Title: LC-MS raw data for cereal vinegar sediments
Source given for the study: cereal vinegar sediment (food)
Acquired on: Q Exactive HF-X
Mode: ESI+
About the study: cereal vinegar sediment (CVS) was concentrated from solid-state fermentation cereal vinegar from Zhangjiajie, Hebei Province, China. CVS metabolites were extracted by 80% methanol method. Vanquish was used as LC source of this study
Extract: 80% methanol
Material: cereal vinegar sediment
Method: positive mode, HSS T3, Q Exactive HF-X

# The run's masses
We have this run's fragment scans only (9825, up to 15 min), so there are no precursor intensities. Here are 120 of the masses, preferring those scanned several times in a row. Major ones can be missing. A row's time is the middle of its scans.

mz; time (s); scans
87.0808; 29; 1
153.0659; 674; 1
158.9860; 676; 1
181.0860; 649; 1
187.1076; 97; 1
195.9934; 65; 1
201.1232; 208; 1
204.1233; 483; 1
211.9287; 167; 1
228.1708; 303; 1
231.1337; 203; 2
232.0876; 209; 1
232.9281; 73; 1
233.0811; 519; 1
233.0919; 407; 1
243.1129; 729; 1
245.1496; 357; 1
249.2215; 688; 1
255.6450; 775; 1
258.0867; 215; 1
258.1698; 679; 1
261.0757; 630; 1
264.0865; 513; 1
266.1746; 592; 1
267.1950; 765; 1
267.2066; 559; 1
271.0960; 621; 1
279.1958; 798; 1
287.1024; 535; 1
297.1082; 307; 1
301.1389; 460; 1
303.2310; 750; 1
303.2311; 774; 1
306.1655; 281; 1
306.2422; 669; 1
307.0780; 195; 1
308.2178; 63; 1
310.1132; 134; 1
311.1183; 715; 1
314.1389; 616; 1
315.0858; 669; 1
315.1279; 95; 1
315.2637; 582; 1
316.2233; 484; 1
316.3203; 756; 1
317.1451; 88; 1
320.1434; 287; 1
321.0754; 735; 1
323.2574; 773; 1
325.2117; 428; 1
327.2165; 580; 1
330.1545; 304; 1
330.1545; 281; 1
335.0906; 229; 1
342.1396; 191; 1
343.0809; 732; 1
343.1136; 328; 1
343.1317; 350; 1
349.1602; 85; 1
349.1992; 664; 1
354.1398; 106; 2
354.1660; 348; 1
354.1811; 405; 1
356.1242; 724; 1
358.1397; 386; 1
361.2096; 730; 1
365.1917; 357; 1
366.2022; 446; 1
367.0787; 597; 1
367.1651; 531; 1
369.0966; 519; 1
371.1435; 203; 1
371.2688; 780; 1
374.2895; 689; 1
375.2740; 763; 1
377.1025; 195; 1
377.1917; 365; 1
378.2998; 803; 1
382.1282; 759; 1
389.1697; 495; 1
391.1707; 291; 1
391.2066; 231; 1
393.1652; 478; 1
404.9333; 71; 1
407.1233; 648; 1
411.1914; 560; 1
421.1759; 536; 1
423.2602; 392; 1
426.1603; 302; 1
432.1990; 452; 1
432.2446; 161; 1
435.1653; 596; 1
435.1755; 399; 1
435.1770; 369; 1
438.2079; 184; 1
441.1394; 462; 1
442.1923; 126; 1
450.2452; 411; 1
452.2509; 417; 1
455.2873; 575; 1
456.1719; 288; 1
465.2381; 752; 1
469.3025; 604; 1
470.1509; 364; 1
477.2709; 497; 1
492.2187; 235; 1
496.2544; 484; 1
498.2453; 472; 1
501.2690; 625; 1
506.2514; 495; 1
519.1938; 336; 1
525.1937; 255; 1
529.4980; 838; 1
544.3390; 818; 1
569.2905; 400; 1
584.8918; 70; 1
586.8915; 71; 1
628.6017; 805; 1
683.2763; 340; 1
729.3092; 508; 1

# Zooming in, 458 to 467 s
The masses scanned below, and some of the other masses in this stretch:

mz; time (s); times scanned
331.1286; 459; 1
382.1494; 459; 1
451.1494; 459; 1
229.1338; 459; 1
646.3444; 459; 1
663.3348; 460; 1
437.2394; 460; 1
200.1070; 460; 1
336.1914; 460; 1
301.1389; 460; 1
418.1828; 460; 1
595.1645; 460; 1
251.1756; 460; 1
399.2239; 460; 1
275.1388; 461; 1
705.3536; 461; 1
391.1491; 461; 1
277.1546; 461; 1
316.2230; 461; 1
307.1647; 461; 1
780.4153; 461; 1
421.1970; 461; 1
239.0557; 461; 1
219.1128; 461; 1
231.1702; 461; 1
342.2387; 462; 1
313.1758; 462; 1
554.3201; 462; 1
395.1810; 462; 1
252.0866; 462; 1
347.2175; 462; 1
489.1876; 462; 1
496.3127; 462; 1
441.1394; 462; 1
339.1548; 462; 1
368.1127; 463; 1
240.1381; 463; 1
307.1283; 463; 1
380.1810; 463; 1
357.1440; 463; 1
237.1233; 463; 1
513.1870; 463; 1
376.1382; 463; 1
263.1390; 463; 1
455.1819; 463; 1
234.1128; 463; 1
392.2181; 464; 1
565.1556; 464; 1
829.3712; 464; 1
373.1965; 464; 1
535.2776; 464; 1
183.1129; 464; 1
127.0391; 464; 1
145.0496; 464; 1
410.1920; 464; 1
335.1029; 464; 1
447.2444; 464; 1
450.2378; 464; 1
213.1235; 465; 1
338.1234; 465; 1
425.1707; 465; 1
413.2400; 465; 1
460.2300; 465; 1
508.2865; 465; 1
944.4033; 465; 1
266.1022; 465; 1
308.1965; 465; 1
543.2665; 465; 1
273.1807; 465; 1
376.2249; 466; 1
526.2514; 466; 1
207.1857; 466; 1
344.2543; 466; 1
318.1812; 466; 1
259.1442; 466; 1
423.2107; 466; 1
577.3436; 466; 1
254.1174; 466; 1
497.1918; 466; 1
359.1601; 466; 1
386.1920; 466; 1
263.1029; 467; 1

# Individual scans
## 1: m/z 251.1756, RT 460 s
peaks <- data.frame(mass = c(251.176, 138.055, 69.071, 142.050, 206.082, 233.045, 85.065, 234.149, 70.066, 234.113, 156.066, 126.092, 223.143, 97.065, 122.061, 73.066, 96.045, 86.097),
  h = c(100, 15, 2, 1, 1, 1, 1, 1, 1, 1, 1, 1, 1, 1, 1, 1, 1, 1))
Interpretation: Ion formula probably C14H23N2O2+. Confidence 0.72.
Assigned peaks:
- 69.071: C5H9+
- 70.066: C4H8N+
- 73.066: C4H9O+
- 85.065: C5H9O+
- 86.097: C5H12N+
- 96.045: C5H6NO+
- 97.065: C6H9O+
- 122.061: C7H8NO+
- 126.092: C7H12NO+
- 138.055: C7H8NO2+
- 234.149: C14H20NO2+
- 251.176: precursor

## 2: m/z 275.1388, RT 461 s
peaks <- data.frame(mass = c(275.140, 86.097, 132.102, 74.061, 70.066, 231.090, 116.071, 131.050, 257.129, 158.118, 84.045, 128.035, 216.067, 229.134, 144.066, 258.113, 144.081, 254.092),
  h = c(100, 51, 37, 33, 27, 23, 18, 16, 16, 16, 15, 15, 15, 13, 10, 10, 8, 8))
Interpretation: Ion formula C15H19N2O3+; adduct and structure open. Confidence 0.97.
Assigned peaks:
- 70.066: C4H8N+
- 74.061: C3H8NO+
- 84.045: C4H6NO+
- 86.097: C5H12N+
- 116.071: C5H10NO2+
- 128.035: C5H6NO3+
- 131.050: C9H7O+
- 132.102: C6H14NO2+
- 144.066: C6H10NO3+
- 144.081: C10H10N+
- 216.067: C12H10NO3+
- 229.134: C14H17N2O+
- 231.090: C13H13NO3+•
- 257.129: C15H17N2O2+
- 258.113: C15H16NO3+
- 275.140: precursor

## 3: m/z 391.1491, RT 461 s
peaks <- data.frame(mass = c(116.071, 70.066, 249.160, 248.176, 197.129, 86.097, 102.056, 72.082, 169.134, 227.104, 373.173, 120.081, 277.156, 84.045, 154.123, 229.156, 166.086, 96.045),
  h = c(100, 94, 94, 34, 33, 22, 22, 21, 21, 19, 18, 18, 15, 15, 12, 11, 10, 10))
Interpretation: Formula candidates: C19H23N2O7+ 0.60. If right, neutral C19H22N2O7, [M+H]+. Assuming C19H23N2O7+: fragment formulas: 277.156 C15H21N2O3+, 227.104 C10H15N2O4+, 197.129 C10H17N2O2+, 169.134 C9H17N2O+, 166.086 C9H12NO2+, 154.123 C9H16NO+, 120.081 C8H10N+, 116.071 C5H10NO2+, 102.056 C4H8NO2+, 96.045 C5H6NO+, 86.097 C5H12N+, 84.045 C4H6NO+, 72.082 C4H10N+, 70.066 C4H8N+. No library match.

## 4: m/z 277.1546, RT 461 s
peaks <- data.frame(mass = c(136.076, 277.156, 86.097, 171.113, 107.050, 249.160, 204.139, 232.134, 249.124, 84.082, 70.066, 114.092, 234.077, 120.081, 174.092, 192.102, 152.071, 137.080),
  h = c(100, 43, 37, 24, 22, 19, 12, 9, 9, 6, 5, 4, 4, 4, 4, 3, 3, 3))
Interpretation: Tentative: Cyclo(Tyr-Leu) (C15H20N2O3, [M+H]+), O=C1NC(Cc2ccc(O)cc2)C(=O)NC1CC(C)C, or a close isomer. Class: Organic acids and derivatives / Carboxylic acids and derivatives.
Assigned peaks:
- 86.097: C5H12N+
- 107.050: C7H7O+
- 136.076: C8H10NO+
- 171.113: C8H15N2O2+
- 232.134: C14H18NO2+
- 249.160: C14H21N2O2+
- 277.156: precursor

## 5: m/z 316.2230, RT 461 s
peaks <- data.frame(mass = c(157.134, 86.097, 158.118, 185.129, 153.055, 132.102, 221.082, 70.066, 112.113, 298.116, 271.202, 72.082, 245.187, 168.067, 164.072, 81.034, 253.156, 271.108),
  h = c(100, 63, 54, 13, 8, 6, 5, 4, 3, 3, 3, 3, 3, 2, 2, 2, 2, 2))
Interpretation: C15H30N3O4+; most likely C15H29N3O4 as [M+H]+. No structure assigned. Confidence 0.99.
Assigned peaks:
- 86.097: C5H12N+
- 132.102: C6H14NO2+
- 153.055: C8H9O3+
- 157.134: C8H17N2O+
- 158.118: C8H16NO2+
- 185.129: C9H17N2O2+

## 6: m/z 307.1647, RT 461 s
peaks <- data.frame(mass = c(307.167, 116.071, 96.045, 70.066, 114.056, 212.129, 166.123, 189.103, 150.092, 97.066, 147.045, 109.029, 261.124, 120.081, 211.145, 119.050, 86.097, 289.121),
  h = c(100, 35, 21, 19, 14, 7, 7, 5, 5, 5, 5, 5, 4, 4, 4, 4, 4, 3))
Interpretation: Ion formula C16H23N2O4+; adduct and structure open. Confidence 0.94. Class: Carboxylic acids and derivatives.
Assigned peaks:
- 70.066: C4H8N+
- 86.097: C5H12N+
- 96.045: C5H6NO+
- 97.066: C6H9O+
- 109.029: C6H5O2+
- 114.056: C5H8NO2+
- 116.071: C5H10NO2+
- 119.050: C8H7O+
- 120.081: C8H10N+
- 147.045: C9H7O2+
- 150.092: C9H12NO+
- 166.123: C10H16NO+
- 189.103: C11H13N2O+
- 211.145: C11H19N2O2+
- 212.129: C11H18NO3+
- 261.124: C14H17N2O3+
- 307.167: precursor

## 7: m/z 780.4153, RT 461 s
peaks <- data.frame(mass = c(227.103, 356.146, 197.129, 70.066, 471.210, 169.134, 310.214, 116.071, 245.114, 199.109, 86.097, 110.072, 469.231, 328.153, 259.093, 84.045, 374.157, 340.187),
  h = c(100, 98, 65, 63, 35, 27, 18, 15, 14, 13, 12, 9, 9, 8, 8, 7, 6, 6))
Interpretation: C36H58N7O12+; most likely C36H57N7O12 as [M+H]+. No structure assigned. Confidence 0.97. Class: Polypeptides.
Assigned peaks:
- 70.066: C4H8N+
- 84.045: C4H6NO+
- 86.097: C5H12N+
- 110.072: C5H8N3+
- 116.071: C5H10NO2+
- 169.134: C9H17N2O+
- 197.129: C10H17N2O2+
- 199.109: C9H15N2O3+
- 227.103: C10H15N2O4+
- 245.114: C10H17N2O5+
- 259.093: C10H15N2O6+
- 310.214: C16H28N3O3+
- 340.187: C16H26N3O5+
- 471.210: C20H31N4O9+

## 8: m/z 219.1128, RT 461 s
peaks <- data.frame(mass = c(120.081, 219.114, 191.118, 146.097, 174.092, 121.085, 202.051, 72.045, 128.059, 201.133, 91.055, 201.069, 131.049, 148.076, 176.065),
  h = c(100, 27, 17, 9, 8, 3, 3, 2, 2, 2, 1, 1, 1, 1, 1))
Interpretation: Ion formula C12H15N2O2+; adduct and structure open. Confidence 1.00. Class: Carboxylic acids and derivatives.
Assigned peaks:
- 120.081: C8H10N+
- 146.097: C10H12N+
- 174.092: C11H12NO+
- 191.118: C11H15N2O+
- 219.114: precursor

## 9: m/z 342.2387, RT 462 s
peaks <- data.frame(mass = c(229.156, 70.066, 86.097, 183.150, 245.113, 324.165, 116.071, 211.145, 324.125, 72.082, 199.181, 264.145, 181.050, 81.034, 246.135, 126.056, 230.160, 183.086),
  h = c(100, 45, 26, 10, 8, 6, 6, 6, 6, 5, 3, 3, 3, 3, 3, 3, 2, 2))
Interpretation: Tentative: diprotin A (C17H31N3O4, [M+H]+), CCC(C)C(N)C(=O)N1CCCC1C(=O)NC(C(=O)O)C(C)CC, or a close isomer. Class: Carboxylic acids and derivatives.
Assigned peaks:
- 70.066: C4H8N+
- 72.082: C4H10N+
- 86.097: C5H12N+
- 116.071: C5H10NO2+
- 126.056: C6H8NO2+
- 183.150: C10H19N2O+
- 211.145: C11H19N2O2+
- 229.156: C11H21N2O3+

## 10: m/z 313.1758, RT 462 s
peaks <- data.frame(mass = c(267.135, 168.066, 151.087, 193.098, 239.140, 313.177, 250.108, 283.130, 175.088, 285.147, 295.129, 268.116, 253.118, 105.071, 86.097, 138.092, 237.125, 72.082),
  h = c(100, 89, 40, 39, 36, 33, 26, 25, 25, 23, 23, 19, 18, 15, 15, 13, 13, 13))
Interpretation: Ion formula C15H25N2O5+; adduct and structure open. Confidence 0.97.
Assigned peaks:
- 72.082: C4H10N+
- 86.097: C5H12N+
- 105.071: C8H9+
- 138.092: C8H12NO+
- 151.087: C8H11N2O+
- 168.066: C8H10NO3+
- 193.098: C10H13N2O2+
- 237.125: C12H17N2O3+
- 239.140: C12H19N2O3+
- 250.108: C13H16NO4+
- 267.135: C13H19N2O4+
- 283.130: C13H19N2O5+
- 285.147: C13H21N2O5+
- 313.177: precursor

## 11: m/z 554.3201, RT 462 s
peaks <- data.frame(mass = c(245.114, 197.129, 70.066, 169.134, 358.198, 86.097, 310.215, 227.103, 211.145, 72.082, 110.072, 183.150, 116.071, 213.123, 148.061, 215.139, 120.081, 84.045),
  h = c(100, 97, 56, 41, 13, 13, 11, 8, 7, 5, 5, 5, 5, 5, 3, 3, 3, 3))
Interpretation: C26H44N5O8+; most likely C26H43N5O8 as [M+H]+. No structure assigned. Confidence 0.99. Class: Polypeptides.
Assigned peaks:
- 70.066: C4H8N+
- 72.082: C4H10N+
- 86.097: C5H12N+
- 110.072: C5H8N3+
- 116.071: C5H10NO2+
- 169.134: C9H17N2O+
- 183.150: C10H19N2O+
- 197.129: C10H17N2O2+
- 211.145: C11H19N2O2+
- 213.123: C10H17N2O3+
- 227.103: C10H15N2O4+
- 245.114: C10H17N2O5+
- 310.215: C16H28N3O3+
- 358.198: C16H28N3O6+

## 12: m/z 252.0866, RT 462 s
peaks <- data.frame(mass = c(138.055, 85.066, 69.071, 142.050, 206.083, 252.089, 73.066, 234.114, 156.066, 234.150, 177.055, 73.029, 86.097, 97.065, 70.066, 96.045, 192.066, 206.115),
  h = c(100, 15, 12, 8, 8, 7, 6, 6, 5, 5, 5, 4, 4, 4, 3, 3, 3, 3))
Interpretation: Ion formula C12H14NO5+; adduct and structure open. Confidence 1.00.
Assigned peaks:
- 69.071: C5H9+
- 73.066: C4H9O+
- 85.066: C5H9O+
- 138.055: C7H8NO2+
- 142.050: C6H8NO3+
- 156.066: C7H10NO3+
- 177.055: C10H9O3+
- 206.083: C11H12NO3+
- 252.089: precursor

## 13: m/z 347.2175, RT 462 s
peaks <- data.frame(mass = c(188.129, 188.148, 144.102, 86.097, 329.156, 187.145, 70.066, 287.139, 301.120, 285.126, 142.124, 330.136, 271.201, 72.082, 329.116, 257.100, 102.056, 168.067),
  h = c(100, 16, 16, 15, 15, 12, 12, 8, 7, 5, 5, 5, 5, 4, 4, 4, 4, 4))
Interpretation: C16H31N2O6+; most likely C16H30N2O6 as [M+H]+. No structure assigned. Confidence 0.98. Class: Carboxylic acids and derivatives.
Assigned peaks:
- 70.066: C4H8N+
- 72.082: C4H10N+
- 86.097: C5H12N+
- 142.124: C8H16NO+
- 144.102: C7H14NO2+
- 187.145: C9H19N2O2+
- 188.129: C9H18NO3+

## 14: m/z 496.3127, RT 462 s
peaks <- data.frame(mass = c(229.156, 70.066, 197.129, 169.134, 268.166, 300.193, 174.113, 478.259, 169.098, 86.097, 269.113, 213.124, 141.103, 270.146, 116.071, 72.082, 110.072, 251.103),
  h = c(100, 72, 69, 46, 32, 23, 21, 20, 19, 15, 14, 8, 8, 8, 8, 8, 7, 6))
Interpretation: C24H42N5O6+; most likely C24H41N5O6 as [M+H]+. No structure assigned. Confidence 1.00. Class: Polypeptides.
Assigned peaks:
- 70.066: C4H8N+
- 72.082: C4H10N+
- 86.097: C5H12N+
- 110.072: C5H8N3+
- 116.071: C5H10NO2+
- 141.103: C7H13N2O+
- 169.098: C8H13N2O2+
- 169.134: C9H17N2O+
- 174.113: C8H16NO3+
- 197.129: C10H17N2O2+
- 213.124: C10H17N2O3+
- 229.156: C11H21N2O3+
- 251.103: C12H15N2O4+
- 268.166: C13H22N3O3+
- 269.113: C10H15N5O4+•
- 270.146: C12H20N3O4+
- 300.193: C14H26N3O4+

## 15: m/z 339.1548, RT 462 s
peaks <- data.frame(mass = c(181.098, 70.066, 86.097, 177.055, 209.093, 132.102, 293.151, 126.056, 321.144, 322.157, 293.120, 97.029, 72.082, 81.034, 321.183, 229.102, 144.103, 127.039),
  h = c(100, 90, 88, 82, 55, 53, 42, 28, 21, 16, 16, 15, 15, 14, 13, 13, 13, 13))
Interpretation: Ion formula C16H23N2O6+; adduct and structure open. Confidence 0.94.
Assigned peaks:
- 70.066: C4H8N+
- 72.082: C4H10N+
- 81.034: C5H5O+
- 86.097: C5H12N+
- 97.029: C5H5O2+
- 126.056: C6H8NO2+
- 127.039: C6H7O3+
- 132.102: C6H14NO2+
- 144.103: C7H14NO2+
- 177.055: C10H9O3+
- 181.098: C9H13N2O2+
- 209.093: C10H13N2O3+
- 293.151: C15H21N2O4+

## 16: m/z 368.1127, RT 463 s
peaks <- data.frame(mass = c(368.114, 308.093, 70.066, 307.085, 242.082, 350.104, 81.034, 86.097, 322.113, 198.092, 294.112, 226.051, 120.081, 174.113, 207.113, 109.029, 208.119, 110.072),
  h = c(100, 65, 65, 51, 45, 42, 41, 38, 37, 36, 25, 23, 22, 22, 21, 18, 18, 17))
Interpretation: C20H18NO6+; most likely C20H17NO6 as [M+H]+. No structure assigned. Confidence 0.79.
Assigned peaks:
- 70.066: C4H8N+
- 81.034: C5H5O+
- 109.029: C6H5O2+
- 120.081: C8H10N+
- 198.092: C13H12NO+
- 226.051: C13H8NO3+
- 242.082: C14H12NO3+
- 307.085: C18H13NO4+•
- 308.093: C18H14NO4+
- 350.104: C20H16NO5+
- 368.114: precursor

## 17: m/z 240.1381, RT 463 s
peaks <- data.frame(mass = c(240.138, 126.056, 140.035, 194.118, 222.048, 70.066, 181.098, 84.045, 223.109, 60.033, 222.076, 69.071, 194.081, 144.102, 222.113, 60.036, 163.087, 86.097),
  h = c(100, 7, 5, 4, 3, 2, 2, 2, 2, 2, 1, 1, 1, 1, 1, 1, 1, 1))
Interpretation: Small ions: 86.097 C5H12N+, 84.045 C4H6NO+, 70.066 C4H8N+, 69.071 C5H9+. Possible markers: 84.045 (glutamate or glutamine fragment), 70.066 (proline immonium). No formula scored well. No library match.

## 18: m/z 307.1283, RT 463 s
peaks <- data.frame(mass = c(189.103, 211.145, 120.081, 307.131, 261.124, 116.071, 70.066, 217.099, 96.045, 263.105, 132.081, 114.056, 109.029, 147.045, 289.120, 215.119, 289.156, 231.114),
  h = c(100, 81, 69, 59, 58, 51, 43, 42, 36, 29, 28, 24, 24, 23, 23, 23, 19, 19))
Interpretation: C15H19N2O5+; most likely C15H18N2O5 as [M+H]+. No structure assigned. Confidence 0.86.
Assigned peaks:
- 70.066: C4H8N+
- 96.045: C5H6NO+
- 109.029: C6H5O2+
- 114.056: C5H8NO2+
- 116.071: C5H10NO2+
- 120.081: C8H10N+
- 132.081: C9H10N+
- 147.045: C9H7O2+
- 189.103: C11H13N2O+
- 215.119: C13H15N2O+
- 231.114: C13H15N2O2+
- 261.124: C14H17N2O3+
- 263.105: C13H15N2O4+
- 289.120: C15H17N2O4+
- 307.131: precursor

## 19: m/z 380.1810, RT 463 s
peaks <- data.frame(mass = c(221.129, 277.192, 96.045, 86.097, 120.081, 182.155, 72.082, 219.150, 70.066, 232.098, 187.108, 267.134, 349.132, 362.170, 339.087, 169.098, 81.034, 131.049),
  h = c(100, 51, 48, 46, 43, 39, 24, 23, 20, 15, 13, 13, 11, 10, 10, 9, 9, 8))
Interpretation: C18H26N3O6+; most likely C18H25N3O6 as [M+H]+. No structure assigned. Confidence 0.99.
Assigned peaks:
- 70.066: C4H8N+
- 72.082: C4H10N+
- 81.034: C5H5O+
- 86.097: C5H12N+
- 96.045: C5H6NO+
- 120.081: C8H10N+
- 131.049: C9H7O+
- 169.098: C8H13N2O2+
- 182.155: C11H20NO+
- 187.108: C8H15N2O3+
- 219.150: C13H19N2O+
- 221.129: C12H17N2O2+
- 232.098: C13H14NO3+
- 267.134: C13H19N2O4+
- 277.192: C16H25N2O2+

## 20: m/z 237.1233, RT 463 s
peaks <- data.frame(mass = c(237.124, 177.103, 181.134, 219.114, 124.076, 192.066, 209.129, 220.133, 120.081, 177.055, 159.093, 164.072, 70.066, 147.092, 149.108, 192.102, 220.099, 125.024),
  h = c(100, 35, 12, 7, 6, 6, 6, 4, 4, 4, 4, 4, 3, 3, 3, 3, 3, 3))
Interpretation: Ion formula C12H17N2O3+; adduct and structure open. Confidence 0.99.
Assigned peaks:
- 70.066: C4H8N+
- 120.081: C8H10N+
- 124.076: C7H10NO+
- 125.024: C6H5O3+
- 147.092: C9H11N2+
- 149.108: C9H13N2+
- 159.093: C10H11N2+
- 164.072: C9H10NO2+
- 177.055: C10H9O3+
- 177.103: C10H13N2O+
- 181.134: C10H17N2O+
- 192.066: C10H10NO3+
- 192.102: C11H14NO2+
- 209.129: C11H17N2O2+
- 219.114: C12H15N2O2+
- 237.124: precursor

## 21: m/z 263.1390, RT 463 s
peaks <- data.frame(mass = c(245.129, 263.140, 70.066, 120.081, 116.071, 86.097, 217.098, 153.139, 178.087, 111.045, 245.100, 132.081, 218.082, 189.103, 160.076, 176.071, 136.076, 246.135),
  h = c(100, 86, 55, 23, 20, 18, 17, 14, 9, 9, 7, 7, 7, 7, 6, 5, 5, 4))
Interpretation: Ion formula C14H19N2O3+; adduct and structure open. Confidence 0.99.
Assigned peaks:
- 70.066: C4H8N+
- 86.097: C5H12N+
- 111.045: C6H7O2+
- 116.071: C5H10NO2+
- 120.081: C8H10N+
- 132.081: C9H10N+
- 136.076: C8H10NO+
- 160.076: C10H10NO+
- 176.071: C10H10NO2+
- 178.087: C10H12NO2+
- 189.103: C11H13N2O+
- 217.098: C12H13N2O2+
- 218.082: C12H12NO3+
- 245.129: C14H17N2O2+
- 263.140: precursor

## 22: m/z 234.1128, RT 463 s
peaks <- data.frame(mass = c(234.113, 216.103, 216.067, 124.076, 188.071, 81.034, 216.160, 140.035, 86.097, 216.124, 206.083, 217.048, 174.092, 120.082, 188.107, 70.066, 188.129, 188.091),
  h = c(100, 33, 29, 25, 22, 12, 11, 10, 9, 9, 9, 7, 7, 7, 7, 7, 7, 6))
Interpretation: Ion formula C13H16NO3+; adduct and structure open. Confidence 0.99.
Assigned peaks:
- 70.066: C4H8N+
- 81.034: C5H5O+
- 86.097: C5H12N+
- 120.082: C8H10N+
- 124.076: C7H10NO+
- 140.035: C6H6NO3+
- 174.092: C11H12NO+
- 188.071: C11H10NO2+
- 188.107: C12H14NO+
- 206.083: C11H12NO3+
- 216.103: C13H14NO2+
- 234.113: precursor

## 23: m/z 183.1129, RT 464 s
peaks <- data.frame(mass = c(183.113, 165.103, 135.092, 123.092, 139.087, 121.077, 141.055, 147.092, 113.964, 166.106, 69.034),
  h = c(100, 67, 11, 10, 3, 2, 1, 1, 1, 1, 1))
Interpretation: Ion formula C9H15N2O2+; adduct and structure open. Confidence 0.99.
Assigned peaks:
- 123.092: C7H11N2+
- 135.092: C8H11N2+
- 139.087: C7H11N2O+
- 165.103: C9H13N2O+
- 183.113: precursor

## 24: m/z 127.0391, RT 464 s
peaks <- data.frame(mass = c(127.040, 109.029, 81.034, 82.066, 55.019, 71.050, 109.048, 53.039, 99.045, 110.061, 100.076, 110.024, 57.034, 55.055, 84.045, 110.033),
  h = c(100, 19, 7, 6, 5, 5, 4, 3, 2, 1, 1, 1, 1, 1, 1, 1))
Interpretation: Ion formula C6H7O3+; adduct and structure open. Confidence 1.00.
Assigned peaks:
- 53.039: C4H5+
- 55.019: C3H3O+
- 71.050: C4H7O+
- 81.034: C5H5O+
- 99.045: C5H7O2+
- 109.029: C6H5O2+
- 127.040: precursor

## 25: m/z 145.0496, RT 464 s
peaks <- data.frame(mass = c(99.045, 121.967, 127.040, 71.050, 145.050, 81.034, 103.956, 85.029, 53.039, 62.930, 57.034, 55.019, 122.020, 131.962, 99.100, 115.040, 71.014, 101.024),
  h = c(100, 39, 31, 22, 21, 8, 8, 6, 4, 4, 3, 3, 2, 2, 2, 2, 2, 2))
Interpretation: Ion formula C6H9O4+; adduct and structure open. Confidence 1.00.
Assigned peaks:
- 53.039: C4H5+
- 71.050: C4H7O+
- 81.034: C5H5O+
- 85.029: C4H5O2+
- 99.045: C5H7O2+
- 127.040: C6H7O3+
- 145.050: precursor

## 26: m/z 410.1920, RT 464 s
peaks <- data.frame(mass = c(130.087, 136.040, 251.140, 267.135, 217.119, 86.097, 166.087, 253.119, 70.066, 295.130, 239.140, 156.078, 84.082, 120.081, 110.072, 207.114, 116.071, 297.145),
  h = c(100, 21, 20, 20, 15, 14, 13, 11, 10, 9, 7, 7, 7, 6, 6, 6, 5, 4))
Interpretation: C19H28N3O7+; most likely C19H27N3O7 as [M+H]+. No structure assigned. Confidence 0.92.
Assigned peaks:
- 70.066: C4H8N+
- 84.082: C5H10N+
- 86.097: C5H12N+
- 110.072: C5H8N3+
- 116.071: C5H10NO2+
- 120.081: C8H10N+
- 130.087: C6H12NO2+
- 136.040: C7H6NO2+
- 156.078: C6H10N3O2+
- 166.087: C9H12NO2+
- 207.114: C11H15N2O2+
- 217.119: C9H17N2O4+
- 239.140: C12H19N2O3+
- 251.140: C13H19N2O3+
- 253.119: C12H17N2O4+
- 267.135: C13H19N2O4+
- 295.130: C14H19N2O5+
- 297.145: C14H21N2O5+

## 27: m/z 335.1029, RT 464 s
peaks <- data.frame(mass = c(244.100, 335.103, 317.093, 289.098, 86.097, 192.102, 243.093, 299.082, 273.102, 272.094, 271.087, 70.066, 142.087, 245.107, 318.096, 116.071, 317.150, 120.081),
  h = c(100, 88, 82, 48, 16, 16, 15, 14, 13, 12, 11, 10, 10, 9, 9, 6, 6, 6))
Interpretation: C19H15N2O4+; most likely C19H14N2O4 as [M+H]+. No structure assigned. Confidence 0.86.
Assigned peaks:
- 243.093: C17H11N2+
- 244.100: C17H12N2+•
- 271.087: C18H11N2O+
- 273.102: C18H13N2O+
- 289.098: C18H13N2O2+
- 299.082: C19H11N2O2+
- 317.093: C19H13N2O3+
- 335.103: precursor

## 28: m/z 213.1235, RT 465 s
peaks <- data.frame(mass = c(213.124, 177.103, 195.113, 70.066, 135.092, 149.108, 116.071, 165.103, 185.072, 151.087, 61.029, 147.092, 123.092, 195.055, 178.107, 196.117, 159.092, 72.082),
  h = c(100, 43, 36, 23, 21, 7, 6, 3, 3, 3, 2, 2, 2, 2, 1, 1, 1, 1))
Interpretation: Ion formula C10H17N2O3+; adduct and structure open. Confidence 1.00. Class: Diazines. May be an in-source fragment.
Assigned peaks:
- 70.066: C4H8N+
- 116.071: C5H10NO2+
- 135.092: C8H11N2+
- 149.108: C9H13N2+
- 151.087: C8H11N2O+
- 165.103: C9H13N2O+
- 177.103: C10H13N2O+
- 195.113: C10H15N2O2+
- 213.124: precursor

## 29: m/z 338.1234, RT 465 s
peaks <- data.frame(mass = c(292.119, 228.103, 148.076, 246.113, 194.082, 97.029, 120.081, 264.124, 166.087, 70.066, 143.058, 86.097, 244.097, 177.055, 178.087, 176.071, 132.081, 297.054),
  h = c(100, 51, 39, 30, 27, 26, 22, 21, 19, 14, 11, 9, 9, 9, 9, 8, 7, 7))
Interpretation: Ion formula C16H20NO7+; adduct and structure open. Confidence 1.00. Class: Carboxylic acids and derivatives.
Assigned peaks:
- 70.066: C4H8N+
- 86.097: C5H12N+
- 97.029: C5H5O2+
- 120.081: C8H10N+
- 132.081: C9H10N+
- 148.076: C9H10NO+
- 166.087: C9H12NO2+
- 176.071: C10H10NO2+
- 177.055: C10H9O3+
- 178.087: C10H12NO2+
- 194.082: C10H12NO3+
- 228.103: C14H14NO2+
- 246.113: C14H16NO3+
- 264.124: C14H18NO4+
- 292.119: C15H18NO5+

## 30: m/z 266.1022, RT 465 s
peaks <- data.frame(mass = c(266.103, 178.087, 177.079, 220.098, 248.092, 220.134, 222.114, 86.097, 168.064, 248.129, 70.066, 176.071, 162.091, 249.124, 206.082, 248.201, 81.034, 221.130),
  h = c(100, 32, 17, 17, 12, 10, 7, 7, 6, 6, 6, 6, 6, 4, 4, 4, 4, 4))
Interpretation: C13H16NO5+; most likely C13H15NO5 as [M+H]+. No structure assigned. Confidence 0.73.
Assigned peaks:
- 70.066: C4H8N+
- 81.034: C5H5O+
- 86.097: C5H12N+
- 176.071: C10H10NO2+
- 177.079: C10H11NO2+•
- 178.087: C10H12NO2+
- 206.082: C11H12NO3+
- 220.098: C12H14NO3+
- 222.114: C12H16NO3+
- 248.092: C13H14NO4+
- 266.103: precursor

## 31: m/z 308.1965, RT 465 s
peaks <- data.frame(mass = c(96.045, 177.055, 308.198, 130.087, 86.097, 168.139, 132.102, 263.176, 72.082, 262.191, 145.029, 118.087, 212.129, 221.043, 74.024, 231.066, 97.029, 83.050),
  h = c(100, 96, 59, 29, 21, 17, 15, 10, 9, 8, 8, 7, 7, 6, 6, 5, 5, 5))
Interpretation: Ion formula probably C16H26N3O3+. Confidence 0.82.
Assigned peaks:
- 72.082: C4H10N+
- 74.024: C2H4NO2+
- 83.050: C5H7O+
- 86.097: C5H12N+
- 96.045: C5H6NO+
- 97.029: C5H5O2+
- 118.087: C5H12NO2+
- 130.087: C6H12NO2+
- 132.102: C6H14NO2+
- 145.029: C9H5O2+
- 168.139: C10H18NO+
- 177.055: C10H9O3+
- 212.129: C11H18NO3+
- 263.176: C15H23N2O2+
- 308.198: precursor

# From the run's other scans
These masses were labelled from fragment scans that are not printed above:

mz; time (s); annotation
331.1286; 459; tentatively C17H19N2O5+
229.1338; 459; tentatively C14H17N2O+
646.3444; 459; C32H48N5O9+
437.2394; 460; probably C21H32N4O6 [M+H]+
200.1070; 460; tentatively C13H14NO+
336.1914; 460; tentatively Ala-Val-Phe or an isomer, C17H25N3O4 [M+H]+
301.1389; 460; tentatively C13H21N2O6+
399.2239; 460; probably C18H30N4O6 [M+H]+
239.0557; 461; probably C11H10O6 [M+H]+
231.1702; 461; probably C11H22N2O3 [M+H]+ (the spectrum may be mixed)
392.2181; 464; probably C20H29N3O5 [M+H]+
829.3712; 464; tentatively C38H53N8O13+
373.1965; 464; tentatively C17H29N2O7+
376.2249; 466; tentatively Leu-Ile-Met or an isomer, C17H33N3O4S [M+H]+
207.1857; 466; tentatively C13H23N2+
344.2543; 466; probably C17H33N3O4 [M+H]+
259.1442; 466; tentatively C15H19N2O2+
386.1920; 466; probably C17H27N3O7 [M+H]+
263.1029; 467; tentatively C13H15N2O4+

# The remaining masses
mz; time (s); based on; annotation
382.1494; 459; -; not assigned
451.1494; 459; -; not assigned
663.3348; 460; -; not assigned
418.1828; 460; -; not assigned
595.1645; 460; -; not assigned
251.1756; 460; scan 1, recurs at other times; tentatively C14H23N2O2+ (perhaps background, or a peak's tail)
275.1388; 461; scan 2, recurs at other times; C15H19N2O3+ (perhaps background, or a peak's tail)
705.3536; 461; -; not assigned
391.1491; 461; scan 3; not assigned
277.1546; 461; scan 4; tentatively Cyclo(Tyr-Leu) or an isomer, C15H20N2O3 [M+H]+
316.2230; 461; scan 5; probably C15H29N3O4 [M+H]+
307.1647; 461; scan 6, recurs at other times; C16H23N2O4+ (perhaps background, or a peak's tail)
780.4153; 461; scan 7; probably C36H57N7O12 [M+H]+
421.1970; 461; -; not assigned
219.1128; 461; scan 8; C12H15N2O2+
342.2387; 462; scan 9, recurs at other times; tentatively diprotin A or an isomer, C17H31N3O4 [M+H]+ (perhaps background, or a peak's tail)
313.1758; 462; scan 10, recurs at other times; C15H25N2O5+ (perhaps background, or a peak's tail)
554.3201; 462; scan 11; probably C26H43N5O8 [M+H]+
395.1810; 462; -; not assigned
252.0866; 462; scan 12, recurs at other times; C12H14NO5+ (perhaps background, or a peak's tail)
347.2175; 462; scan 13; probably C16H30N2O6 [M+H]+
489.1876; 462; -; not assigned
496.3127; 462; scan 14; probably C24H41N5O6 [M+H]+
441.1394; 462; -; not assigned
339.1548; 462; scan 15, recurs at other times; C16H23N2O6+ (perhaps background, or a peak's tail)
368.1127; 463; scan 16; probably C20H17NO6 [M+H]+
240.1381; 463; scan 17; not assigned
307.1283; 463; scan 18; probably C15H18N2O5 [M+H]+
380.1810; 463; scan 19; probably C18H25N3O6 [M+H]+
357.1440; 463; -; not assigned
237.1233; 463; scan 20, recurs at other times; C12H17N2O3+ (perhaps background, or a peak's tail)
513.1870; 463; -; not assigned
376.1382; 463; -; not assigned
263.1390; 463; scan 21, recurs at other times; C14H19N2O3+ (perhaps background, or a peak's tail)
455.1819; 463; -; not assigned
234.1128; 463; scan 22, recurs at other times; C13H16NO3+ (perhaps background, or a peak's tail)
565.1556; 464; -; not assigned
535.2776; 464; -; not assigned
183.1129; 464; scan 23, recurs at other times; C9H15N2O2+ (perhaps background, or a peak's tail)
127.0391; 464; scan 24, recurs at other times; C6H7O3+ (perhaps background, or a peak's tail)
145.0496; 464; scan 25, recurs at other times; C6H9O4+ (perhaps background, or a peak's tail)
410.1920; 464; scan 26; probably C19H27N3O7 [M+H]+
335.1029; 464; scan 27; probably C19H14N2O4 [M+H]+
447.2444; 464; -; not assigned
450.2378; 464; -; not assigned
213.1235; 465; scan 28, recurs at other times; C10H17N2O3+ (perhaps background, or a peak's tail)
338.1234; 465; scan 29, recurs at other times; C16H20NO7+ (perhaps background, or a peak's tail)
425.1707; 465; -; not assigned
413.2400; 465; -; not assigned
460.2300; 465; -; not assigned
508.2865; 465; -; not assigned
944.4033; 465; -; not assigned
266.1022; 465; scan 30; probably C13H15NO5 [M+H]+
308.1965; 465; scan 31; tentatively C16H26N3O3+
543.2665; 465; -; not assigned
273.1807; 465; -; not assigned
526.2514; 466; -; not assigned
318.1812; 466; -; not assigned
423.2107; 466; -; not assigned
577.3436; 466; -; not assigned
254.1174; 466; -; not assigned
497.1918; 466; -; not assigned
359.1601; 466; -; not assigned